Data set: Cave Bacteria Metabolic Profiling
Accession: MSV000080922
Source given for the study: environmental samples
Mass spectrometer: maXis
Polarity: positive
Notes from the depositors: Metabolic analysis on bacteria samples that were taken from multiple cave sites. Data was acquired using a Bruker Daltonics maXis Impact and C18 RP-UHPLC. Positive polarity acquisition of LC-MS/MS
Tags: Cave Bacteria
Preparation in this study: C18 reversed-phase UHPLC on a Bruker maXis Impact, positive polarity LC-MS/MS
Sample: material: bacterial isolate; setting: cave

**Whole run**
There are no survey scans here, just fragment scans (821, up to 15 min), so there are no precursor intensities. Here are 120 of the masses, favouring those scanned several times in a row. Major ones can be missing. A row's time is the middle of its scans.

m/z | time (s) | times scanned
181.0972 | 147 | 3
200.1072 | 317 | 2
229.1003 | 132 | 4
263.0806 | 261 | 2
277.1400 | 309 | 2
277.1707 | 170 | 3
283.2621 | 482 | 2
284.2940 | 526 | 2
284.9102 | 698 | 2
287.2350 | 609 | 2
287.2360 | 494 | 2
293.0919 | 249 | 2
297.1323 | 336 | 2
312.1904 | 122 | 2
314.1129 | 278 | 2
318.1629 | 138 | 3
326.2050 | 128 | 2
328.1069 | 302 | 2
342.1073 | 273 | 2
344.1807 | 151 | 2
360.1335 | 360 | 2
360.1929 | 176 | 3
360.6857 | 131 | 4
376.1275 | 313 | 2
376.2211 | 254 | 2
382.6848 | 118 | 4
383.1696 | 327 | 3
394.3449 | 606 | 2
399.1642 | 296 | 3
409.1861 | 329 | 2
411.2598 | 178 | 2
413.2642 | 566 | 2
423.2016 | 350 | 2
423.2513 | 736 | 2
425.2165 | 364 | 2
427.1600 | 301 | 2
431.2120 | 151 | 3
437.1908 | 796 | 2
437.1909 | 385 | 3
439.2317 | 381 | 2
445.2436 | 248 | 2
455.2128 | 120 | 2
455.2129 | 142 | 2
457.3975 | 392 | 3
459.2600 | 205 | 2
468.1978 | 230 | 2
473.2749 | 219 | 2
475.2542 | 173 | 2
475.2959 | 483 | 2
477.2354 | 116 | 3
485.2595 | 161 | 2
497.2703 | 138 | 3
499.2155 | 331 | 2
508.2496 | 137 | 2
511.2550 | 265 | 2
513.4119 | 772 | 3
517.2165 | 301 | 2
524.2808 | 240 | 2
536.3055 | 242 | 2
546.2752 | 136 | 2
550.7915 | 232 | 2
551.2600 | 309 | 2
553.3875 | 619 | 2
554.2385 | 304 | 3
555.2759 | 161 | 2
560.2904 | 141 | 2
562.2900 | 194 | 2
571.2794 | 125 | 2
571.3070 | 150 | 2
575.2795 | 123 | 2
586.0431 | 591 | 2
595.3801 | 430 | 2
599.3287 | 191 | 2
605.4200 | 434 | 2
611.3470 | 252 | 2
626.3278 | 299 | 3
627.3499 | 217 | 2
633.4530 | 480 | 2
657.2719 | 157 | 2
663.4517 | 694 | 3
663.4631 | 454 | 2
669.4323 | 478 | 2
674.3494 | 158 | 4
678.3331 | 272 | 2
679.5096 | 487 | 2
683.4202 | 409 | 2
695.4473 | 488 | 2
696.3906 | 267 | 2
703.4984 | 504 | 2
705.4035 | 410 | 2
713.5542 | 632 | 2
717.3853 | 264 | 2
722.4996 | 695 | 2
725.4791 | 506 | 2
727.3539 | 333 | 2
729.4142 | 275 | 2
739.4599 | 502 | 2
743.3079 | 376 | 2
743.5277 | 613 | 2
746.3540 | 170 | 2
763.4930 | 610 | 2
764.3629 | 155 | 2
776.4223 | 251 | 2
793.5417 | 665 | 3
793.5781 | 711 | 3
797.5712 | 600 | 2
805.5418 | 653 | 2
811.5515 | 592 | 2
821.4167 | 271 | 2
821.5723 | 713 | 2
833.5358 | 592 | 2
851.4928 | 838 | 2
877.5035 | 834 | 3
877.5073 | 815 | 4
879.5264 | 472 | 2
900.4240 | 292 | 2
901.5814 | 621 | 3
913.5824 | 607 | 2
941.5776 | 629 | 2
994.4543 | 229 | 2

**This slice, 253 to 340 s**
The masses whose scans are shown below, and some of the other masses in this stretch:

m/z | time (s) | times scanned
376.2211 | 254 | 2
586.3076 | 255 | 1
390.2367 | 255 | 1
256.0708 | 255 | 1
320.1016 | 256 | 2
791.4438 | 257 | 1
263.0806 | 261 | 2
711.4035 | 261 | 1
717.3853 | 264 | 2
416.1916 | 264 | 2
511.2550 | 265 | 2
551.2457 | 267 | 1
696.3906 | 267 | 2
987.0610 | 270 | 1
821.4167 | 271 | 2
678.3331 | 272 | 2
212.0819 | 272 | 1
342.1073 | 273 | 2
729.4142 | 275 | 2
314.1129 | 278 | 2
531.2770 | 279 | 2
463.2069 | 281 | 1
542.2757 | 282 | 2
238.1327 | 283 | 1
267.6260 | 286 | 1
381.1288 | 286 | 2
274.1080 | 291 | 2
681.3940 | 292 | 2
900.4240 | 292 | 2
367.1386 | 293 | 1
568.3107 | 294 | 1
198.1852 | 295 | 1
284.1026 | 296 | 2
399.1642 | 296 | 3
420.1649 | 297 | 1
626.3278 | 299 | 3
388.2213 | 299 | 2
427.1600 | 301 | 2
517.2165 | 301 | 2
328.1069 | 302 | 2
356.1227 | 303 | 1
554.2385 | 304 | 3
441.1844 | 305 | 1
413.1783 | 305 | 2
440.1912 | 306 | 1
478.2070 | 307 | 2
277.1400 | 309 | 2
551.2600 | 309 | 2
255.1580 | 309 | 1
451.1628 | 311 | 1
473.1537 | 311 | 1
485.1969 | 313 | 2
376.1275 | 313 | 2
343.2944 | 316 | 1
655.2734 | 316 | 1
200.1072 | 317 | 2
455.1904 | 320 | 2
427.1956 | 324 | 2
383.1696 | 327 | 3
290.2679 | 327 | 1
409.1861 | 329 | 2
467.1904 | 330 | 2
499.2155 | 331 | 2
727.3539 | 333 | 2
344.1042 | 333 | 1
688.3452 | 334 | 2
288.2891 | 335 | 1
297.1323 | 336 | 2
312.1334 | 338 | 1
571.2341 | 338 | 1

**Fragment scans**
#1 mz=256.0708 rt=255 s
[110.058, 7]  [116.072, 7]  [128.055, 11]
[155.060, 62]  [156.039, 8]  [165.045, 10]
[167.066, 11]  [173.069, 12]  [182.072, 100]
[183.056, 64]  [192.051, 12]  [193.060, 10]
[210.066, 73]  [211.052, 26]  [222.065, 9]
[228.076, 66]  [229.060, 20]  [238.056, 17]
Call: C13H10N3O3+; most likely C13H9N3O3 as [M+H]+. No structure assigned. Confidence 0.90.

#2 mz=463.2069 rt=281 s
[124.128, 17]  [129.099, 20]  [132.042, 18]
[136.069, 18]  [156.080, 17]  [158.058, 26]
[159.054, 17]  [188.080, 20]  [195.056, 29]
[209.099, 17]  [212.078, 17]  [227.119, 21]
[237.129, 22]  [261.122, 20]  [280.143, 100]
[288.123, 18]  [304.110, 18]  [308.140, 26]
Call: Ion formula probably C24H27N6O4+. This scan alone may not settle the call. Confidence 0.72.

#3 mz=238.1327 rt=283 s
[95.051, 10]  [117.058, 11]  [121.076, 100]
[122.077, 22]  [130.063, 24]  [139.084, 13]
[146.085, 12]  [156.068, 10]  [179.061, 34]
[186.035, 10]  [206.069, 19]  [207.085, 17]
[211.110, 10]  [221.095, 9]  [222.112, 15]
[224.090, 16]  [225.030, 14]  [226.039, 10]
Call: Mass differences fit C3H9N to 179.061. C15H16N3+; most likely C15H15N3 as [M+H]+. No structure assigned. Confidence 0.91. Class: Indoles and derivatives. This scan alone may not settle the call.

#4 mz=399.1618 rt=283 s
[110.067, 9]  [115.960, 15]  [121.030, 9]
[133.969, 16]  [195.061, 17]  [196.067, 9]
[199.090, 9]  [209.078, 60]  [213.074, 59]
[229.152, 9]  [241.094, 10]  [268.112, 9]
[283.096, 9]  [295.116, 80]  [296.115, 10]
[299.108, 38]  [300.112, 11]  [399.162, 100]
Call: C17H28NaO9+; most likely C17H28O9 as [M+Na]+. No structure assigned. This scan alone may not settle the call. Confidence 0.84.
Candidates for C17H28O9 [M+Na]+, with the chance of each: COC(=O)CC(C)OC(=O)CC(C)OC(=O)CC(C)OC(=O)CC(C)O (in silico) 16%; other 84%

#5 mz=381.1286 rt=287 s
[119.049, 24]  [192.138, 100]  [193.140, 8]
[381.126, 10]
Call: Ion formula probably C20H22NaO6+. Another ion of the same compound would help confirm this. Much of the strong signal is not assigned to this ion.

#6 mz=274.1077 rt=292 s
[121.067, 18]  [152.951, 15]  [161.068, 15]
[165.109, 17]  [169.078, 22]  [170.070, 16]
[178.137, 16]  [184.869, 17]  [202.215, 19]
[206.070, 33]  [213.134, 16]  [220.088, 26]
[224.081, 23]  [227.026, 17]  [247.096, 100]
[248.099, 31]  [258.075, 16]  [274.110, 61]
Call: Mass differences fit HCN to 247.096. Ion formula probably C16H12N5+. This scan alone may not settle the call. Much of the strong signal is not assigned to this ion.

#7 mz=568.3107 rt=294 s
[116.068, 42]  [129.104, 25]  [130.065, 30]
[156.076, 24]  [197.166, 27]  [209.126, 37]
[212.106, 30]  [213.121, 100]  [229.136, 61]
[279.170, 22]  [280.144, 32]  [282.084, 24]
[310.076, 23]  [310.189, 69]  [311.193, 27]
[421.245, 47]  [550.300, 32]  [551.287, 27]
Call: Mass differences fit NH3 to 551.287, H2O to 550.300. No formula scored well. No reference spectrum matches.

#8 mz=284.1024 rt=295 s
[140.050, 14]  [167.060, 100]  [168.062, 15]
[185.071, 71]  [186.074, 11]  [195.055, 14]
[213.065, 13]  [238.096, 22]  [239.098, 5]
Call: Mass differences fit CH2O2 to 238.096. Tentatively 2-(9H-pyrido[3,4-b]indole-3-carbonylamino)propanoic acid, CC(NC(=O)c1cc2c(cn1)[nH]c1ccccc12)C(=O)O (C15H13N3O3, [M+H]+). Confidence 0.51.
Candidates for C15H13N3O3 [M+H]+, with the chance of each: 2-(9H-pyrido[3,4-b]indole-3-carbonylamino)propanoic acid, CC(NC(=O)c1cc2c(cn1)[nH]c1ccccc12)C(=O)O 51%; CC(NC(=O)c1nccc2c1[nH]c1ccccc12)C(=O)O (in silico) 8%; other 41%

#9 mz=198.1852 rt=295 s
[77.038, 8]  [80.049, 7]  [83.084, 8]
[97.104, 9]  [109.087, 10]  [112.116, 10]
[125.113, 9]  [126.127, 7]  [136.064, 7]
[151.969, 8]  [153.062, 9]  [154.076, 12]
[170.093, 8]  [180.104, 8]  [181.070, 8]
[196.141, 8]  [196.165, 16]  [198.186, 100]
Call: Fragments: 126.127 C8H16N+, 83.084 C6H11+, 77.038 C6H5+. Ion formula probably C12H24NO+.

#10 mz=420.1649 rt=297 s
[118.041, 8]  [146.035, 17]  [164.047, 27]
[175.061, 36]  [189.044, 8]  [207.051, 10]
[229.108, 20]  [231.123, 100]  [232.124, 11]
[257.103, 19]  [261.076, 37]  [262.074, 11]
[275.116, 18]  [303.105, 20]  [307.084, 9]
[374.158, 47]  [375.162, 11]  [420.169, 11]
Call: Mass differences fit CH2O2 to 374.158. Fragments: 374.158 C21H20N5O2+, 261.076 C15H9N4O+, 257.103 C13H13N4O2+, 231.123 C12H15N4O+, 229.108 C12H13N4O+, 175.061 C8H7N4O+. C22H22N5O4+; most likely C22H21N5O4 as [M+H]+. No structure assigned. Confidence 0.81.

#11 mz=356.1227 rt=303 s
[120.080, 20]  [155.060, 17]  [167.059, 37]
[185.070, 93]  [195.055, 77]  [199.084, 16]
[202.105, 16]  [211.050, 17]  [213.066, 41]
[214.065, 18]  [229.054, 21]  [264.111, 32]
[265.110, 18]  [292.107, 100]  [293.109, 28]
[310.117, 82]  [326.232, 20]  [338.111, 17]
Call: Mass differences fit H2O to 338.111, CH2O2 to 310.117, CH2O2 + H2O to 292.107. Fragment formulas: 310.117 C17H16N3O3+, 292.107 C17H14N3O2+, 195.055 C12H7N2O+, 185.070 C11H9N2O+. C18H18N3O5+; most likely C18H17N3O5 as [M+H]+. No structure assigned. Confidence 0.88.
Candidates for C18H17N3O5 [M+H]+, with the chance of each: CC(C)C(NC(=O)c1nc(C(=O)O)cc2c1[nH]c1ccccc12)C(=O)O (in silico) 21%; other 79%

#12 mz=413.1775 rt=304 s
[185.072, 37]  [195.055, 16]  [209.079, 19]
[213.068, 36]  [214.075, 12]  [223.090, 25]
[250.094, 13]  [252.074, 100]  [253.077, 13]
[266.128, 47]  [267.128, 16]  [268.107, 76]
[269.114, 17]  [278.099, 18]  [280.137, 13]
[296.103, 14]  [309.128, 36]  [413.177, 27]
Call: [M+H]+ of C21H24N4O5; a weak lead is CC(C)C(NC(=O)c1cc2c(cn1)[nH]c1ccccc12)C(=O)NC(C(=O)O)C(C)O or something close to it. This scan alone may not settle the call. Confidence 0.68.

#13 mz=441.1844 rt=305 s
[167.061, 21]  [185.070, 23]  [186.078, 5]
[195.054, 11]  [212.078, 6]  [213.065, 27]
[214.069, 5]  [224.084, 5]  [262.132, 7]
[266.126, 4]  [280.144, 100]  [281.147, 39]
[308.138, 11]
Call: Ranked ion formulas (unconfirmed): C24H29N2O4S+, score 0.11. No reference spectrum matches.

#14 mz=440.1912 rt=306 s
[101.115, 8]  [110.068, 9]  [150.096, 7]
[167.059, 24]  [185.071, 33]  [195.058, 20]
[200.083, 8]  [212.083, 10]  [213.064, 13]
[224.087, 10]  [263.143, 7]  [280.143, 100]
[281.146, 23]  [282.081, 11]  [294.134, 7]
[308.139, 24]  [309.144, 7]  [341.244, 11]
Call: C22H26N5O5+; most likely C22H25N5O5 as [M+H]+. No structure assigned. This scan alone may not settle the call. Confidence 0.72.
Candidates for C22H25N5O5 [M+H]+, with the chance of each: CC(C)CC(NC(=O)c1cc2c(cn1)[nH]c1ccccc12)C(=O)NC(CC(N)=O)C(=O)O (in silico) 13%; other 87%

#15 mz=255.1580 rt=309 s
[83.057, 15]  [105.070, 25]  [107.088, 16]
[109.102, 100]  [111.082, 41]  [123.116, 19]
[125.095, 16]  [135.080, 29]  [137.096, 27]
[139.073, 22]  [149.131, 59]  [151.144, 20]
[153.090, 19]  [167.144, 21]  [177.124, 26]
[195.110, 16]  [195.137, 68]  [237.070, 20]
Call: Mass differences fit C2H4O2 to 195.137, C5H8O4 to 123.116, C6H10O4 to 109.102. Peaks explained: 195.137 C12H19O2+, 149.131 C11H17+, 109.102 C8H13+. Ion formula probably C14H23O4+. Confidence 0.57.

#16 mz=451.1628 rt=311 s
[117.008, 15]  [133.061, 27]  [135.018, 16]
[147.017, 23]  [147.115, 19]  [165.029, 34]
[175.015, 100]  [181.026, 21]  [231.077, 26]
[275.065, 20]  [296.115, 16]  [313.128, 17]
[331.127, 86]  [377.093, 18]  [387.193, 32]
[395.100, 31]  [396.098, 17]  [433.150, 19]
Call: Mass differences fit H2O to 433.150, C4H8 to 395.100. No formula scored well. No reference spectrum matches.

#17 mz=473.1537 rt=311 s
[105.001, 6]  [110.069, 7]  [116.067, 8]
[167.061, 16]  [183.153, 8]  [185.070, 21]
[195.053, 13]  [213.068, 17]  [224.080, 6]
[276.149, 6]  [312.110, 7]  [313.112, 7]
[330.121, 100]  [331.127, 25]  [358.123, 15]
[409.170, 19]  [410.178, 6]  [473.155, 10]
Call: No formula scored well. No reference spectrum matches.

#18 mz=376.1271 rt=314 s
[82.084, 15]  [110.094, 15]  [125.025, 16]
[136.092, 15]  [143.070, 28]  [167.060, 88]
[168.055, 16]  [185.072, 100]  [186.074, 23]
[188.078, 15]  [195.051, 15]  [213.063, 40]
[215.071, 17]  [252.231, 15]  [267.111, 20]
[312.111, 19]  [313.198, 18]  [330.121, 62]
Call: Mass differences fit CH2O2 to 330.121, CH2O2 + H2O to 312.111. C21H18N3O4+; most likely C21H17N3O4 as [M+H]+. No structure assigned. This scan alone may not settle the call. Confidence 0.91.
Candidates for C21H17N3O4 [M+H]+, with the chance of each: O=C(NC(Cc1ccc(O)cc1)C(=O)O)c1cc2c(cn1)[nH]c1ccccc12 15%; O=C(NC(Cc1ccc(O)cc1)C(=O)O)c1nccc2c1[nH]c1ccccc12 (in silico) 15%; other 70%

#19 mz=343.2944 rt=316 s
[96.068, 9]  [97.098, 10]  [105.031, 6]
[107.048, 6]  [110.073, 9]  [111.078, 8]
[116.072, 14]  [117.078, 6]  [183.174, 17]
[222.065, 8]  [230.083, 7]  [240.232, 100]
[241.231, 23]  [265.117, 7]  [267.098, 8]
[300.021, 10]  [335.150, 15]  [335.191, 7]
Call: Fragments: 240.232 C15H30NO+, 183.174 C12H23O+, 116.072 C5H10NO2+, 107.048 C7H7O+. Ion formula probably C19H39N2O3+. Confidence 0.68.

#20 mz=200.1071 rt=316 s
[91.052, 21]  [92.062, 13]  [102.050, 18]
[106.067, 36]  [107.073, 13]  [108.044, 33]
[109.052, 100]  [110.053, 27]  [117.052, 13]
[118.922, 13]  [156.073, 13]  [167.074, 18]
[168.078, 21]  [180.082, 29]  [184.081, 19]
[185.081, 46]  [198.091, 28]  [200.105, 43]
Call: C13H14NO+; most likely C13H13NO as [M+H]+. No structure assigned. Much of the strong signal is not assigned to this ion.

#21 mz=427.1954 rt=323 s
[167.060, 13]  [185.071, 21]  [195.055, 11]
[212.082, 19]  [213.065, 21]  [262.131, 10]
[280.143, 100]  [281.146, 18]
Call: Fragments: 280.143 C17H18N3O+, 185.071 C11H9N2O+. [M+H]+ of C22H26N4O5; a weak lead is CCC(C)C(NC(=O)c1cc2c(cn1)[nH]c1ccccc12)C(=O)NC(C(=O)O)C(C)O or something close to it. Confidence 0.50.

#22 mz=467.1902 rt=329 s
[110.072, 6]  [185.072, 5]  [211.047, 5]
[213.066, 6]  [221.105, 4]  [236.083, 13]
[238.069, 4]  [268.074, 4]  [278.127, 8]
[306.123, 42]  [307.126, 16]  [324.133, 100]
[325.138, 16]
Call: C24H27N4O6+; most likely C24H26N4O6 as [M+H]+. No structure assigned. This scan alone may not settle the call. Confidence 0.91.
Candidates for C24H26N4O6 [M+H]+, with the chance of each: CC(C)CC(NC(=O)c1nc(C(=O)O)cc2c1[nH]c1ccccc12)C(=O)N1CCCC1C(=O)O (in silico) 11%; other 89%

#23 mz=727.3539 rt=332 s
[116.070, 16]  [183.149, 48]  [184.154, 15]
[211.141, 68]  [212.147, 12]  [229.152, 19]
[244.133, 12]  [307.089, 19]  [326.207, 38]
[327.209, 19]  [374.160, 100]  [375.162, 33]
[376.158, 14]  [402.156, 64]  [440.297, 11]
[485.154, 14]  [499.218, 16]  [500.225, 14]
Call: Small ions: 116.070 C5H10NO2+. No formula scored well. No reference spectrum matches.

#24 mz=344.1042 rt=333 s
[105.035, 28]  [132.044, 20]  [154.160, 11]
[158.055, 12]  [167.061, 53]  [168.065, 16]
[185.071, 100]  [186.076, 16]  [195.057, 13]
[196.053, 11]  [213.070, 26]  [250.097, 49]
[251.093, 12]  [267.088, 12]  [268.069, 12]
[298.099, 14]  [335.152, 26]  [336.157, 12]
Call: Mass differences fit CH2O2 to 298.099. No formula scored well. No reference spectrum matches.

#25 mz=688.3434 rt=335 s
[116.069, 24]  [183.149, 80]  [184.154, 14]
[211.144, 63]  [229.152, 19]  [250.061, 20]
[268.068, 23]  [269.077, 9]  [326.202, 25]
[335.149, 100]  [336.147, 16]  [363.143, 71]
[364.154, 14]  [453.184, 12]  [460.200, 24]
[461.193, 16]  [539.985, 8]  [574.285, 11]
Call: Small ions: 116.069 C5H10NO2+. No formula scored well. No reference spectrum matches.

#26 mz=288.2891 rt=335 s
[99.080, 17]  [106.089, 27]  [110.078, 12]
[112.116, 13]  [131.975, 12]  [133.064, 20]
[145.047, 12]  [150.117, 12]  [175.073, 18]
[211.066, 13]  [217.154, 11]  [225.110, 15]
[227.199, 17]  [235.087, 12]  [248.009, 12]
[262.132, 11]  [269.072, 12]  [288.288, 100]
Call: Ion formula probably C17H38NO2+. This scan alone may not settle the call. Much of the strong signal is not assigned to this ion.

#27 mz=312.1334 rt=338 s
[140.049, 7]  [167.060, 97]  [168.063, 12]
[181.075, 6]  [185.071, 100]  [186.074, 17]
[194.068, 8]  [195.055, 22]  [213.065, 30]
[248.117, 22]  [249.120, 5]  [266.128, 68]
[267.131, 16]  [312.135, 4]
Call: Mass differences fit CH2O2 to 266.128, CH2O2 + H2O to 248.117. Assigned product ions: 185.071 C11H9N2O+, 167.060 C11H7N2+. Tentatively CC(C)C(NC(=O)c1cc2c(cn1)[nH]c1ccccc12)C(=O)O (C17H17N3O3, [M+H]+). Confidence 0.58.
Candidates for C17H17N3O3 [M+H]+, with the chance of each: CC(C)C(NC(=O)c1cc2c(cn1)[nH]c1ccccc12)C(=O)O 58%; CC(C)C(NC(=O)c1nccc2c1[nH]c1ccccc12)C(=O)O (in silico) 5%; other 37%

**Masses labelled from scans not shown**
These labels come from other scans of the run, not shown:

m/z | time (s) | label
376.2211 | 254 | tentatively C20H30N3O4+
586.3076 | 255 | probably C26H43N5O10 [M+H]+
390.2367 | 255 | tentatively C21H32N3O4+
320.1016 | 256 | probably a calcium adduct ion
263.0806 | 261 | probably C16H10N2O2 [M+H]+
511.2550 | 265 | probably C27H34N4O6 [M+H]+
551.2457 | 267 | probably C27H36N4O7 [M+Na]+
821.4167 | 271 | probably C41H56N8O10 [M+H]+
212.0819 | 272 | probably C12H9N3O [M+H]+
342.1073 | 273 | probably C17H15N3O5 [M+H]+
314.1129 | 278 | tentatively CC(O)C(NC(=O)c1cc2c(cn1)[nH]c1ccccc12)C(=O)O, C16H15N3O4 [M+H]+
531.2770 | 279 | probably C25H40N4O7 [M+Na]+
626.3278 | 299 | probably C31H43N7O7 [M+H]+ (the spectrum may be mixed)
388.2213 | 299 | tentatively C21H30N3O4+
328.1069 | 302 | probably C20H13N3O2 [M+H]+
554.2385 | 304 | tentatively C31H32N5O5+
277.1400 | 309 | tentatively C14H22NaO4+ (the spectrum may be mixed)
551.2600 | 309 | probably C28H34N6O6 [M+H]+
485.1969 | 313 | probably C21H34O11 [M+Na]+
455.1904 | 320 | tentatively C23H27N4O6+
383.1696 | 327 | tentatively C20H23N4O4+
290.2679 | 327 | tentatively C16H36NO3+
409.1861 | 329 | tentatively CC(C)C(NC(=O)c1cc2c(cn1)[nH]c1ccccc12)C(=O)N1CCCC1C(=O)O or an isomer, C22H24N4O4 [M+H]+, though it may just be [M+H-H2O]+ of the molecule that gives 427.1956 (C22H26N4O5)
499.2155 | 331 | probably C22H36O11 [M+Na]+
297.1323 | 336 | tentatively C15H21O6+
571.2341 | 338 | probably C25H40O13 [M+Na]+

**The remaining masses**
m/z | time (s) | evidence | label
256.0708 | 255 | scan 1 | probably C13H9N3O3 [M+H]+
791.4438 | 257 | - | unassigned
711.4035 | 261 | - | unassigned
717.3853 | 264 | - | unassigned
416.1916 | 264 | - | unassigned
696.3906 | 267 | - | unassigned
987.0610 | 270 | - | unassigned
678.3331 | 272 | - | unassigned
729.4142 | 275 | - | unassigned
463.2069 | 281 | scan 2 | tentatively C24H27N6O4+
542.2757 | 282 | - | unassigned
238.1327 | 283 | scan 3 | probably C15H15N3 [M+H]+
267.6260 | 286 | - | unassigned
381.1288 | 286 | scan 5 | tentatively C20H22NaO6+ (the spectrum may be mixed)
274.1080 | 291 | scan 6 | tentatively C16H12N5+ (the spectrum may be mixed)
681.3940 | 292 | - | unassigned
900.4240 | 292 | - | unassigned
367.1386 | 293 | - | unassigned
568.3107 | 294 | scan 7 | unassigned
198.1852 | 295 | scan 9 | tentatively C12H24NO+
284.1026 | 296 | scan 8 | tentatively 2-(9H-pyrido[3,4-b]indole-3-carbonylamino)propanoic acid, C15H13N3O3 [M+H]+
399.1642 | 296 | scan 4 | probably C17H28O9 [M+Na]+
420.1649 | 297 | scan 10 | probably C22H21N5O4 [M+H]+
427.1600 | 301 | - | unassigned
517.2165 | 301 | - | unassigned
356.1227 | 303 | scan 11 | probably C18H17N3O5 [M+H]+
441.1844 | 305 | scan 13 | unassigned
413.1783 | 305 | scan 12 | tentatively CC(C)C(NC(=O)c1cc2c(cn1)[nH]c1ccccc12)C(=O)NC(C(=O)O)C(C)O or an isomer, C21H24N4O5 [M+H]+
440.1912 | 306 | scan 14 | probably C22H25N5O5 [M+H]+
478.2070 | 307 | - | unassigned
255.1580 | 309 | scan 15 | tentatively C14H23O4+
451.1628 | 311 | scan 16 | unassigned
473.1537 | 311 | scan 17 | unassigned
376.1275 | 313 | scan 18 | probably C21H17N3O4 [M+H]+
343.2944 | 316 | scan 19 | tentatively C19H39N2O3+
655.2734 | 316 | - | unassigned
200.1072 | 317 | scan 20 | probably C13H13NO [M+H]+ (the spectrum may be mixed)
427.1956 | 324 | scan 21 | tentatively CCC(C)C(NC(=O)c1cc2c(cn1)[nH]c1ccccc12)C(=O)NC(C(=O)O)C(C)O or an isomer, C22H26N4O5 [M+H]+
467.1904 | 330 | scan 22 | probably C24H26N4O6 [M+H]+
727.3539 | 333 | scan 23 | unassigned
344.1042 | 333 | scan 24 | unassigned
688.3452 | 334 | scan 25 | unassigned
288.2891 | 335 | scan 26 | tentatively C17H38NO2+ (the spectrum may be mixed)
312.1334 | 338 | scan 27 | tentatively CC(C)C(NC(=O)c1cc2c(cn1)[nH]c1ccccc12)C(=O)O, C17H17N3O3 [M+H]+